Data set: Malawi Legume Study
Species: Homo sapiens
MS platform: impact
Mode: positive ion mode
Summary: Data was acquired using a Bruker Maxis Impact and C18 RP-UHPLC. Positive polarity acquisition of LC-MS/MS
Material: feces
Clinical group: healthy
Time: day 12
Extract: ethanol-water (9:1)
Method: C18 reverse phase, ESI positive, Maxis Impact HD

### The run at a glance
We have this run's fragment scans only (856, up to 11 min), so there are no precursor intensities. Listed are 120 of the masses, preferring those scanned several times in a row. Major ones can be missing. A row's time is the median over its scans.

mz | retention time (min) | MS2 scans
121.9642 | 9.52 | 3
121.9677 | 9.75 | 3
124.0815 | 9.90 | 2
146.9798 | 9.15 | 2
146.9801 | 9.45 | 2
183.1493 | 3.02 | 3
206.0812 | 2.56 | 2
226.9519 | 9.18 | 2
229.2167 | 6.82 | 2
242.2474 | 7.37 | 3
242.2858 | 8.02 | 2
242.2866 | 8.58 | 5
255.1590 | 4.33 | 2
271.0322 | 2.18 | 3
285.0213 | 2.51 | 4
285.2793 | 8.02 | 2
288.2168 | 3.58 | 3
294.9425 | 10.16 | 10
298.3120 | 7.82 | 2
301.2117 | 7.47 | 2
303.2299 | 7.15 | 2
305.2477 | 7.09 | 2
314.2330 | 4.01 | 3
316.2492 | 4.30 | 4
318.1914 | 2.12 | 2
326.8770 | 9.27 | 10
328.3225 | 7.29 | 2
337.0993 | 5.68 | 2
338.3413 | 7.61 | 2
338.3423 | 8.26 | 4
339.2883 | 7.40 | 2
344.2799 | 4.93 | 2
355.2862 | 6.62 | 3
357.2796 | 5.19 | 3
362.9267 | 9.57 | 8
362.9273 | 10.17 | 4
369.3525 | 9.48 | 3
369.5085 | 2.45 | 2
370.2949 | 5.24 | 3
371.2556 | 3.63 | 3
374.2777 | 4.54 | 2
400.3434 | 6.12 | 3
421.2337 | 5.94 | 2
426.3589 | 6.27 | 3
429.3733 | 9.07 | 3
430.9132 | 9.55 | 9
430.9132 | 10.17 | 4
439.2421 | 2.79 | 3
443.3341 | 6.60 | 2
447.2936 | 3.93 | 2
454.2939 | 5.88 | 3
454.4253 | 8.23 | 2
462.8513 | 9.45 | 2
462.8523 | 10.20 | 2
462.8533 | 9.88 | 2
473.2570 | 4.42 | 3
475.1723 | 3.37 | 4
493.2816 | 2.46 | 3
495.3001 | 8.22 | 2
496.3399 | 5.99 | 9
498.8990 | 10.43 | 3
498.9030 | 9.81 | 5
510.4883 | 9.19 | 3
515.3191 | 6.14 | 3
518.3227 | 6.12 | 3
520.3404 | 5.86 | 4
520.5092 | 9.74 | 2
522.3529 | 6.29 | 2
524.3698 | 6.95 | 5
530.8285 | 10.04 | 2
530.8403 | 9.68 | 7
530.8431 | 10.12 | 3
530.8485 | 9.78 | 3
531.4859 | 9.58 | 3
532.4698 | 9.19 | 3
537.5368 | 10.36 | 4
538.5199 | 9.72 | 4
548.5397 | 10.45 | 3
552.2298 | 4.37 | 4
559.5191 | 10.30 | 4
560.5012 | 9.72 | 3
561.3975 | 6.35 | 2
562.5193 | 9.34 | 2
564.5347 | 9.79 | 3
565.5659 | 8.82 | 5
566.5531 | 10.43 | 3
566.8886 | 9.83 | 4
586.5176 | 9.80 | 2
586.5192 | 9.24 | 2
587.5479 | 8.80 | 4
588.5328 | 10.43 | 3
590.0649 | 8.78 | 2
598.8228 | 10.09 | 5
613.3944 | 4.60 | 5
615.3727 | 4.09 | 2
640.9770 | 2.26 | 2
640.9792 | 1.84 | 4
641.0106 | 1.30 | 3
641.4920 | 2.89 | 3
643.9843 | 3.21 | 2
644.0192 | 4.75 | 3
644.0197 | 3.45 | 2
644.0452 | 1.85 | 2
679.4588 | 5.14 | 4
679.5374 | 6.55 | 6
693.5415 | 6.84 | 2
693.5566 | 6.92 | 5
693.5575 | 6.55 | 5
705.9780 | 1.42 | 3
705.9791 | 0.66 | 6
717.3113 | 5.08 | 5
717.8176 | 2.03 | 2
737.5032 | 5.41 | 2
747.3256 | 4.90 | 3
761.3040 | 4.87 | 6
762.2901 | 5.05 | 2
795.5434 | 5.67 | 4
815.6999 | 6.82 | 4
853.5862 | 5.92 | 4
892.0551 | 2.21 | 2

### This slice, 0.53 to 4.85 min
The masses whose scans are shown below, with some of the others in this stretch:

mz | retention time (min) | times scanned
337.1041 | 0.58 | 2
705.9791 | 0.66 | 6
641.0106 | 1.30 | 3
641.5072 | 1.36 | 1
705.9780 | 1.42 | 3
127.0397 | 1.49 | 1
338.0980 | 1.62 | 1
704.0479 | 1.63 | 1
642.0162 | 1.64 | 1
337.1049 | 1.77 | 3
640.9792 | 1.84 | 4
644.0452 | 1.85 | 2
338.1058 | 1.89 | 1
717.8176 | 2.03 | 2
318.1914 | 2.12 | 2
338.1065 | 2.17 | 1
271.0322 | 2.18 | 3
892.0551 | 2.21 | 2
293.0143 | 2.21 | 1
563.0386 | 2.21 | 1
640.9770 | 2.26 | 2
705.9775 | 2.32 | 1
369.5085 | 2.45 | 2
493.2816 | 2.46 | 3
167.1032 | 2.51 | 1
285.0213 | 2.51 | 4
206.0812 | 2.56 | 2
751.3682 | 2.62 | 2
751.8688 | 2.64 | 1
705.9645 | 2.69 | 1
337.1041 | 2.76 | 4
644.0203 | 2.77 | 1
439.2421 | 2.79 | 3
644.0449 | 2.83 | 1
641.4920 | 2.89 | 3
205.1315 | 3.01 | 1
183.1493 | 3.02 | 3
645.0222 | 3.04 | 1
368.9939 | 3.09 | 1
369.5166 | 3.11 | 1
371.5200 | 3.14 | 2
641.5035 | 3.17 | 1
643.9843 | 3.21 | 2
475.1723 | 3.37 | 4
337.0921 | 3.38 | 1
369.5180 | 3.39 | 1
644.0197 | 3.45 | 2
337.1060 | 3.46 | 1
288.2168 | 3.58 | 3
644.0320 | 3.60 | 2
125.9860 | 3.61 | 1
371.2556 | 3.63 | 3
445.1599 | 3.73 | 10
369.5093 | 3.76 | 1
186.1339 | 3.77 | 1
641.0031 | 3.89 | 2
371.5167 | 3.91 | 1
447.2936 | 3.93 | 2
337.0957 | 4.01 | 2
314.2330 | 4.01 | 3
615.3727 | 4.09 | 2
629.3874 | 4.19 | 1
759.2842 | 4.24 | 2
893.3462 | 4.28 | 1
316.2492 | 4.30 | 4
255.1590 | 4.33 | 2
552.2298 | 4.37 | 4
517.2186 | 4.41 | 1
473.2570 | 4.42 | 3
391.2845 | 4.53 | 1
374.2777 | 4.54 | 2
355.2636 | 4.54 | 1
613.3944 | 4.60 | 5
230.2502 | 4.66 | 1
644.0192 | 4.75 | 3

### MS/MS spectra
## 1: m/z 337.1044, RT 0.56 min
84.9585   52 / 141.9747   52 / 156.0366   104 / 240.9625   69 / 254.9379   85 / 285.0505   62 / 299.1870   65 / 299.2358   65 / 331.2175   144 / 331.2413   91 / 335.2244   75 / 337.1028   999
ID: Best ion formula, uncertain: C18H18NaO5+. This ion alone may not settle the call.

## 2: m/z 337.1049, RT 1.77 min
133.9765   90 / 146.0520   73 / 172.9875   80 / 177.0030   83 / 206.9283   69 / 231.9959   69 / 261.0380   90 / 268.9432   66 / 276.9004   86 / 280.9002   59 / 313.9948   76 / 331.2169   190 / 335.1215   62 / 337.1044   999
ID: Ion formula C18H18NaO5+; adduct and structure open. This ion alone may not settle the call.

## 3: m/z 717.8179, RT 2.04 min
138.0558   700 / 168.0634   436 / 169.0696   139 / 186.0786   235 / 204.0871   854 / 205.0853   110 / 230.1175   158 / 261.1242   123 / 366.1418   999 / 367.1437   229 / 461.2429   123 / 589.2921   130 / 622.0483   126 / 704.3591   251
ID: By mass alone: 138.0558 C7H8NO2+.

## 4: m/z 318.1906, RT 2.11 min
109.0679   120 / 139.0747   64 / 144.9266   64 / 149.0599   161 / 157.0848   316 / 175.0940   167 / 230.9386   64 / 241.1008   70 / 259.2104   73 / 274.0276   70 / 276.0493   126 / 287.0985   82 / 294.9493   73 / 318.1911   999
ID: Ion formula C15H28NO6+; adduct and structure open. This scan alone may not settle the call.

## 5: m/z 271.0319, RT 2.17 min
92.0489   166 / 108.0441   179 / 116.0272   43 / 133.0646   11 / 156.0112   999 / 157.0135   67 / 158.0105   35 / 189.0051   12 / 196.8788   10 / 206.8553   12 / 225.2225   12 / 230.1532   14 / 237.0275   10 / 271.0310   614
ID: Level 2: sulfamethizole | C9H10N4O2S2 | [M+H]+ | Cc1nnc(NS(=O)(=O)c2ccc(N)cc2)s1. Class: Benzenoids > Benzene and substituted derivatives.

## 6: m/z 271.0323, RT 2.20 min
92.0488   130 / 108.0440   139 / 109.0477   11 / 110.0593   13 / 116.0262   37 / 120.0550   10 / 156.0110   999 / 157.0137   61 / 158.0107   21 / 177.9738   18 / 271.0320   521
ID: Putatively sulfamethizole (C9H10N4O2S2, [M+H]+): Cc1nnc(NS(=O)(=O)c2ccc(N)cc2)s1

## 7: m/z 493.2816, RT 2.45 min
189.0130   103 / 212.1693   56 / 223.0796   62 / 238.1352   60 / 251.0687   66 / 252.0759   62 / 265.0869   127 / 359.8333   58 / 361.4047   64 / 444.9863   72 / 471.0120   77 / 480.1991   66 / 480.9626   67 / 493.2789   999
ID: Ion formula C28H37N4O4+; adduct and structure open. This scan alone may not settle the call.

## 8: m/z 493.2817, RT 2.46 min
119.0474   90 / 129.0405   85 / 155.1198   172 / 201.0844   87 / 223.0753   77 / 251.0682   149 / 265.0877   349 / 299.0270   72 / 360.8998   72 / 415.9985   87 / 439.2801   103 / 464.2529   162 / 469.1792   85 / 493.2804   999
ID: [M+H]+ of C28H36N4O4; a weak lead is O=C1C2c3cc(ccc3OC2c2ccc(O)cc2)C2CC(O)=NCCCN1CCCCNCCCN2 or something close to it. This scan alone may not settle the call.
Possible structures for C28H36N4O4 [M+H]+ (probability): 0.38 O=C1C2c3cc(ccc3OC2c2ccc(O)cc2)C2CC(O)=NCCCN1CCCCNCCCN2; 0.11 O=C1CC2NCCCNCCCCN(CCCN1)C(=O)C1c3c(cccc32)OC1c1ccc(O)cc1; 0.05 O=C1CC2NCCCNCCCCN(CCCN1)C(=O)C=Cc1ccc(O)c(c1)Oc1ccc2cc1; 0.46 none of these

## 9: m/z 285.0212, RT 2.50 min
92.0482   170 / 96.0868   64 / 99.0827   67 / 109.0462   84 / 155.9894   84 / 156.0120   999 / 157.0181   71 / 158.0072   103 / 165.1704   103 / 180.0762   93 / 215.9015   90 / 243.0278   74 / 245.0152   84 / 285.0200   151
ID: Likely Sulfaclozine, Nc1ccc(S(=O)(=O)Nc2cncc(Cl)n2)cc1 or a close isomer (C10H9ClN4O2S, [M+H]+). Likely class: Benzene and substituted derivatives.
Possible structures for C10H9ClN4O2S [M+H]+ (probability): 0.39 Sulfaclozine, Nc1ccc(S(=O)(=O)Nc2cncc(Cl)n2)cc1; 0.37 Sulfachloropyridazine, Nc1ccc(S(=O)(=O)Nc2ccc(Cl)nn2)cc1; 0.24 none of these

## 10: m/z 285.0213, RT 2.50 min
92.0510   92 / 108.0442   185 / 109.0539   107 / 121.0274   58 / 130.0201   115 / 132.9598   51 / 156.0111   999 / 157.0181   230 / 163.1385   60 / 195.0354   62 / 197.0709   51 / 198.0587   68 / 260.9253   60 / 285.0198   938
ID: Peaks explained: 157.0181 C4H5N4OS+, 156.0111 C6H6NO2S+, 108.0442 C6H6NO+. [M+H]+ of C10H9ClN4O2S, probably Sulfachloropyridazine, Nc1ccc(S(=O)(=O)Nc2ccc(Cl)nn2)cc1. Likely class: Benzene and substituted derivatives.
Possible structures for C10H9ClN4O2S [M+H]+ (probability): 0.86 Sulfachloropyridazine, Nc1ccc(S(=O)(=O)Nc2ccc(Cl)nn2)cc1; 0.04 Sulfaclozine, Nc1ccc(S(=O)(=O)Nc2cncc(Cl)n2)cc1; 0.10 none of these

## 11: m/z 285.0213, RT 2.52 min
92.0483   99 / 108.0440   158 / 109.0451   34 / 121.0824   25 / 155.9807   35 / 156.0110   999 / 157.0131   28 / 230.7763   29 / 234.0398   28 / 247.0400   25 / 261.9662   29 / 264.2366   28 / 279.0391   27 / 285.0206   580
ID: [M+H]+ of C10H9ClN4O2S, probably Sulfachloropyridazine, Nc1ccc(S(=O)(=O)Nc2ccc(Cl)nn2)cc1.
Possible structures for C10H9ClN4O2S [M+H]+ (probability): 0.88 Sulfachloropyridazine, Nc1ccc(S(=O)(=O)Nc2ccc(Cl)nn2)cc1; 0.04 Sulfaclozine, Nc1ccc(S(=O)(=O)Nc2cncc(Cl)n2)cc1; 0.08 none of these

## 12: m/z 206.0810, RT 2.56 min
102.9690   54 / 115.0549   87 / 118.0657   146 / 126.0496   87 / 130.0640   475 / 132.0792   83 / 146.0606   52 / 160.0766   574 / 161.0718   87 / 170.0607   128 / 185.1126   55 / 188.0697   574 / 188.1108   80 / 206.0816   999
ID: Fragment formulas: 188.0697 C11H10NO2+, 170.0607 C11H8NO+, 160.0766 C10H10NO+, 130.0640 C9H8N+, 118.0657 C8H8N+, 115.0549 C9H7+. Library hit: Indolelactic acid; C11H11NO3; [M+H]+; O=C(O)C(O)Cc1c[nH]c2ccccc12. Class: Organoheterocyclic compounds > Indoles and derivatives.

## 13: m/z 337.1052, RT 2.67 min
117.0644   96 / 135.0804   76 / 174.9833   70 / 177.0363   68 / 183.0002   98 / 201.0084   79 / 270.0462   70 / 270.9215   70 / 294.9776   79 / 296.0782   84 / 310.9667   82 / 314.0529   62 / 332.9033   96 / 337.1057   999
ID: Ion formula C18H18NaO5+; adduct and structure open. This ion alone may not settle the call.

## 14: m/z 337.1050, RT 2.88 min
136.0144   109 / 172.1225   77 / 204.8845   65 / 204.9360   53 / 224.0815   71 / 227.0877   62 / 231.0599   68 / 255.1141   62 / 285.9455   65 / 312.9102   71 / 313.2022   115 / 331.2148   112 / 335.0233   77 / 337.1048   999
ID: Ion formula C18H18NaO5+; adduct and structure open. This ion alone may not settle the call.

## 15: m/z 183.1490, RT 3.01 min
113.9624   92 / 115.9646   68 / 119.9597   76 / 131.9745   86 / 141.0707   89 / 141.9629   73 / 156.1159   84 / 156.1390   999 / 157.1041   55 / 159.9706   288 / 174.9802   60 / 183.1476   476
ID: Precursor loses HCN to 156.1390. Likely formula C10H18N2O ([M+H]+, ion C10H19N2O+). This scan alone may not settle the call.

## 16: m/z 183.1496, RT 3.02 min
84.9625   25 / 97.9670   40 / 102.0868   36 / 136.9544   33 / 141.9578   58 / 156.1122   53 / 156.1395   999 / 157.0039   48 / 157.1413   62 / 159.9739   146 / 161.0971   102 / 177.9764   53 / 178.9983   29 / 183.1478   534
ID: Precursor loses HCN to 156.1395. Likely formula C10H18N2O ([M+H]+, ion C10H19N2O+).

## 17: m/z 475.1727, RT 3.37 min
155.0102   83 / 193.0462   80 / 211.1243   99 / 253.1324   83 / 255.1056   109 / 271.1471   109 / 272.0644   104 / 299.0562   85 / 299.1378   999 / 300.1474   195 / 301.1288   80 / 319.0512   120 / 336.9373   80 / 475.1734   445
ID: Precursor loses C6H8O6 to 299.1378.

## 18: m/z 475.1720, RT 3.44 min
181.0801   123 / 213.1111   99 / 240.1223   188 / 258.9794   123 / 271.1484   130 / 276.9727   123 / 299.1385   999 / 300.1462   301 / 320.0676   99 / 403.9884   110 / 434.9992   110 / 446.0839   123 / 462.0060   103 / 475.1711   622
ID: Precursor loses C6H8O6 to 299.1385.

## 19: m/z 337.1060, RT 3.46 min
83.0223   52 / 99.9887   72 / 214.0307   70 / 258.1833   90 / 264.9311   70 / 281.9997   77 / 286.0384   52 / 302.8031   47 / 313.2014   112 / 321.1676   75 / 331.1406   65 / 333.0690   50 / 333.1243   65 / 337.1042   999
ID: Best ion formula, uncertain: C18H18NaO5+. This ion alone may not settle the call.

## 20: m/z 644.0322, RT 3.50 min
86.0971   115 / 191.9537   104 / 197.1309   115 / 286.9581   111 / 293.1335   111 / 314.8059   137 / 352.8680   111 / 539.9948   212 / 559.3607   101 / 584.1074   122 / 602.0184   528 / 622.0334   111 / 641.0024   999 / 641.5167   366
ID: Precursor loses C2H2O to 602.0184. By mass alone: 86.0971 C5H12N+.

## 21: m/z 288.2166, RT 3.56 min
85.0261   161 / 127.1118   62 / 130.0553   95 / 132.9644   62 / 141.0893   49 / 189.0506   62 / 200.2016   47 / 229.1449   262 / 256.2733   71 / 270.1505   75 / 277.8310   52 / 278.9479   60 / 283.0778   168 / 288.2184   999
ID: Ion formula C15H30NO4+; adduct and structure open.

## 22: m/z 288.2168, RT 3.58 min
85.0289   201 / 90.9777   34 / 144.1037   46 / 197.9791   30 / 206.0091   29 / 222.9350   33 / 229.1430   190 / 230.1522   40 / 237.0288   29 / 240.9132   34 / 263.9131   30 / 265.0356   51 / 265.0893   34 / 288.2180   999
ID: Precursor loses C3H9N to 229.1430. Ion formula C15H30NO4+; adduct and structure open.

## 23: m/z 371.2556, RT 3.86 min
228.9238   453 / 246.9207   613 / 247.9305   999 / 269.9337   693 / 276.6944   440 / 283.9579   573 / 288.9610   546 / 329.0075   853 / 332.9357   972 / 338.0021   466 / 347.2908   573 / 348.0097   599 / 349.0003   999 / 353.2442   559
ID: Precursor loses H2O to 353.2442. Ion formula C24H35O3+; adduct and structure open. This scan alone may not settle the call. Some main peaks are unassigned, so the spectrum may be mixed.

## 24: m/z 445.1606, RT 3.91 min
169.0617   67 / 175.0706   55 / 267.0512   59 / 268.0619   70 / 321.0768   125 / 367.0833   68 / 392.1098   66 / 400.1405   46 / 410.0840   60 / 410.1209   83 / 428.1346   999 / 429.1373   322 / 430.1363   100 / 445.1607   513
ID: Precursor loses NH3 to 428.1346. Best ion formula, uncertain: C22H25N2O8+.

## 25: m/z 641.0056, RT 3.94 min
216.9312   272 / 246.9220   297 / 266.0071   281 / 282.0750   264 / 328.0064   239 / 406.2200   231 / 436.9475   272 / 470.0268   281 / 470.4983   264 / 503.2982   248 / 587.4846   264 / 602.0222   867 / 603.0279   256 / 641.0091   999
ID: Unknown.

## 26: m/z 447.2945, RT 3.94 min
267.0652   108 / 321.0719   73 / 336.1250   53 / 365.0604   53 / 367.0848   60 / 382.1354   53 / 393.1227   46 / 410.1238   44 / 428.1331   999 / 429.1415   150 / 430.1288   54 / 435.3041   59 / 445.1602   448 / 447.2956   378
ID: Best ion formula, uncertain: C21H44NaO8+. This ion alone may not settle the call. Some main peaks are unassigned, so the spectrum may be mixed.

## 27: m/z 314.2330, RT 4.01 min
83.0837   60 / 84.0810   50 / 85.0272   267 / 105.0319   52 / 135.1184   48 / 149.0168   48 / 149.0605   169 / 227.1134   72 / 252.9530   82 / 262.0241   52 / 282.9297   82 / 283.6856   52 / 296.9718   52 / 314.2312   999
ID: Best ion formula, uncertain: C17H32NO4+.

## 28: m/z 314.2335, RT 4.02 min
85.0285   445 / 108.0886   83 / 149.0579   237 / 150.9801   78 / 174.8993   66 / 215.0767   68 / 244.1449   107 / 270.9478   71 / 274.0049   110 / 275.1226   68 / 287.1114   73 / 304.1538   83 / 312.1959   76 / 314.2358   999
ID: By mass alone: 85.0285 C4H5O2+.

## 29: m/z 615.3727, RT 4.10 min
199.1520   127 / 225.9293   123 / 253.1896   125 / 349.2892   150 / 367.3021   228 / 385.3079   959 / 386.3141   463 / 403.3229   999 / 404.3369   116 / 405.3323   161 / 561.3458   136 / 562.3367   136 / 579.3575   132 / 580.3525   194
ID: Peaks explained: 579.3575 C32H51O9+, 561.3458 C32H49O8+, 403.3229 C26H43O3+, 385.3079 C26H41O2+. Likely formula C32H54O11 ([M+H]+, ion C32H55O11+). Likely class: Steroids and steroid derivatives.

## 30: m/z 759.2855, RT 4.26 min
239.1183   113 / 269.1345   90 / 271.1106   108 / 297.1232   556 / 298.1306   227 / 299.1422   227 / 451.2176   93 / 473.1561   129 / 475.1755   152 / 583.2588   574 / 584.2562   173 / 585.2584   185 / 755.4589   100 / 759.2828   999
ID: Likely formula C39H42N4O12 ([M+H]+, ion C39H43N4O12+). Likely class: Tetrapyrroles and derivatives. This scan alone may not settle the call.

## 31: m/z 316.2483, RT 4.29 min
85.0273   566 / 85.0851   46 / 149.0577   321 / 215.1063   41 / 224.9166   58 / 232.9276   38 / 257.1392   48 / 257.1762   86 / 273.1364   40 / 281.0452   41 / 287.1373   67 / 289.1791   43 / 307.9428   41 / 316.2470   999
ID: Ion formula C17H34NO4+; adduct and structure open. Likely class: Fatty Acyls.

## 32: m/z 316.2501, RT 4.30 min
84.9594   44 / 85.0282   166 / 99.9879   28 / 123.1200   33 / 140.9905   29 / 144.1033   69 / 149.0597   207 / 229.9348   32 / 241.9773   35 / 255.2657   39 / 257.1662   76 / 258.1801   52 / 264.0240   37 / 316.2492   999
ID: Peaks explained: 149.0597 C9H9O2+, 85.0282 C4H5O2+. Best ion formula, uncertain: C17H34NO4+.

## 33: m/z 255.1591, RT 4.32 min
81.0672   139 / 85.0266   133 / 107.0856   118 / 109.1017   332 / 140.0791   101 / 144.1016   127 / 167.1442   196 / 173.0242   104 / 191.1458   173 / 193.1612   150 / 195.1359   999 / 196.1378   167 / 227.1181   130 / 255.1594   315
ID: Precursor loses C6H10O4 to 109.1017. Assigned product ions: 167.1442 C11H19O+, 109.1017 C8H13+, 107.0856 C8H11+. Best ion formula, uncertain: C14H23O4+. Some main peaks are unassigned, so the spectrum may be mixed.

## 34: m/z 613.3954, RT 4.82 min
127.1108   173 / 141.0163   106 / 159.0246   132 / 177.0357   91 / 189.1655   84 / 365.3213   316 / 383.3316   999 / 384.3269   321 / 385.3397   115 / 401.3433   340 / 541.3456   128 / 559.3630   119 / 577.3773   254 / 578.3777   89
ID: Ion formula C33H57O10+; adduct and structure open. Likely class: Steroids and steroid derivatives.
Possible structures for C33H56O10 [M+H]+ (probability): 0.15 cholestane-3,7,12,25-tetrol-3-glucuronide, CC(CCCC(C)(C)O)C1CCC2C3C(O)CC4CC(OC5OC(C(=O)O)C(O)C(O)C5O)CCC4(C)C3CC(O)C12C; 0.85 none of these

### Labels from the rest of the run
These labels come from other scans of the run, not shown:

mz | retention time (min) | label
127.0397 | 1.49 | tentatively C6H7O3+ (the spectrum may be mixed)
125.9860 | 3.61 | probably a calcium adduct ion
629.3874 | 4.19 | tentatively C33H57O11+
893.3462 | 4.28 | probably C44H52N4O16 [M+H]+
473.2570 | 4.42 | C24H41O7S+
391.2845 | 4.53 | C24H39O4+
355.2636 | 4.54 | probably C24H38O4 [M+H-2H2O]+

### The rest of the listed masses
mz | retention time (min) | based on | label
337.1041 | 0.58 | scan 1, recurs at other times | tentatively C18H18NaO5+ (perhaps background, or a peak's tail)
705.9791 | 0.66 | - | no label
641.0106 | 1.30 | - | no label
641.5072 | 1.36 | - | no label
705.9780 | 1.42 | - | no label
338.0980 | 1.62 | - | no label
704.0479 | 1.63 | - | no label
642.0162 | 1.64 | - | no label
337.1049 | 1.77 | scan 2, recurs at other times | probably C18H18NaO5+ (perhaps background, or a peak's tail)
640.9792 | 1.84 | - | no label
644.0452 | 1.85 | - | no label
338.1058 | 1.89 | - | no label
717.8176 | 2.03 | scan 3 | no label
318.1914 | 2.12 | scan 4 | probably C15H28NO6+
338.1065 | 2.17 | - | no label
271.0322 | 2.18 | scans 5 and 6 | putatively sulfamethizole, C9H10N4O2S2 [M+H]+, often an added standard
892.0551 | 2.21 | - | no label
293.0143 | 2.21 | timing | probably [M+Na]+ of the molecule that gives 271.0322 (putatively sulfamethizole), often an added standard
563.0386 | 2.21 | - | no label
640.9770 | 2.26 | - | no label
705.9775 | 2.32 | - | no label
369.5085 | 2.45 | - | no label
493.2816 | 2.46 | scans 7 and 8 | tentatively O=C1C2c3cc(ccc3OC2c2ccc(O)cc2)C2CC(O)=NCCCN1CCCCNCCCN2 or an isomer, C28H36N4O4 [M+H]+
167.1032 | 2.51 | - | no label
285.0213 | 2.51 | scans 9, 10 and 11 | likely Sulfaclozine or an isomer, C10H9ClN4O2S [M+H]+, often an added standard
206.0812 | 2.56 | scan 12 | putatively Indolelactic acid, C11H11NO3 [M+H]+
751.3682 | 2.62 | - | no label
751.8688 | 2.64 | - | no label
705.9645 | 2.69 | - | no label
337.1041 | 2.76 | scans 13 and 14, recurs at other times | probably C18H18NaO5+ (perhaps background, or a peak's tail)
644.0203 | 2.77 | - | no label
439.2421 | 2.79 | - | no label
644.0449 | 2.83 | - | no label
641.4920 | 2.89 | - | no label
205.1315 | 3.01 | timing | probably [M+Na]+ of the molecule that gives 183.1493 (C10H18N2O)
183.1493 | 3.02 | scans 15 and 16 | probably C10H18N2O [M+H]+
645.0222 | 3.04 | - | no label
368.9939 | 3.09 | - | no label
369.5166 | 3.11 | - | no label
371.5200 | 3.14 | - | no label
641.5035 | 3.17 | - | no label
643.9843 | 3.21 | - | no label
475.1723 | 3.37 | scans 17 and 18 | no label
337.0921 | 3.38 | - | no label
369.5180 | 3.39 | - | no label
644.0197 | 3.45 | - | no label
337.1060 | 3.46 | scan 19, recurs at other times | tentatively C18H18NaO5+ (perhaps background, or a peak's tail)
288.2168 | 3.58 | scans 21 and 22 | probably C15H30NO4+
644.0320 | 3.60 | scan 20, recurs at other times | no label (perhaps background, or a peak's tail)
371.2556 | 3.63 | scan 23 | probably C24H35O3+ (the spectrum may be mixed)
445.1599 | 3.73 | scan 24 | tentatively C22H25N2O8+
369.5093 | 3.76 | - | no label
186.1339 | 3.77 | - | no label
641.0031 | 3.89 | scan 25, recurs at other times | no label (perhaps background, or a peak's tail)
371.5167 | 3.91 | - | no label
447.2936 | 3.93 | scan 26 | tentatively C21H44NaO8+ (the spectrum may be mixed)
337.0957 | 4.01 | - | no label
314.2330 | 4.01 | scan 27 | tentatively C17H32NO4+
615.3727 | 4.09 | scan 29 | probably C32H54O11 [M+H]+
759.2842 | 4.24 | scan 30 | probably C39H42N4O12 [M+H]+
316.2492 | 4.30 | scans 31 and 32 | C17H34NO4+
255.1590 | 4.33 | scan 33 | tentatively C14H23O4+ (the spectrum may be mixed)
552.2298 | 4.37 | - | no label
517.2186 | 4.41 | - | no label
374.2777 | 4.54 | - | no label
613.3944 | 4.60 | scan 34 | C33H57O10+
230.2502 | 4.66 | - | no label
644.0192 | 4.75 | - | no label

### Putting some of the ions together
- At 2.18 min, 2 masses probably come from one molecule, putatively sulfamethizole (C9H10N4O2S2), often an added standard: 271.0322 [M+H]+ and 293.0143 [M+Na]+.
- At 3.02 min, 2 masses probably come from one molecule, C10H18N2O: 183.1493 [M+H]+ and 205.1315 [M+Na]+.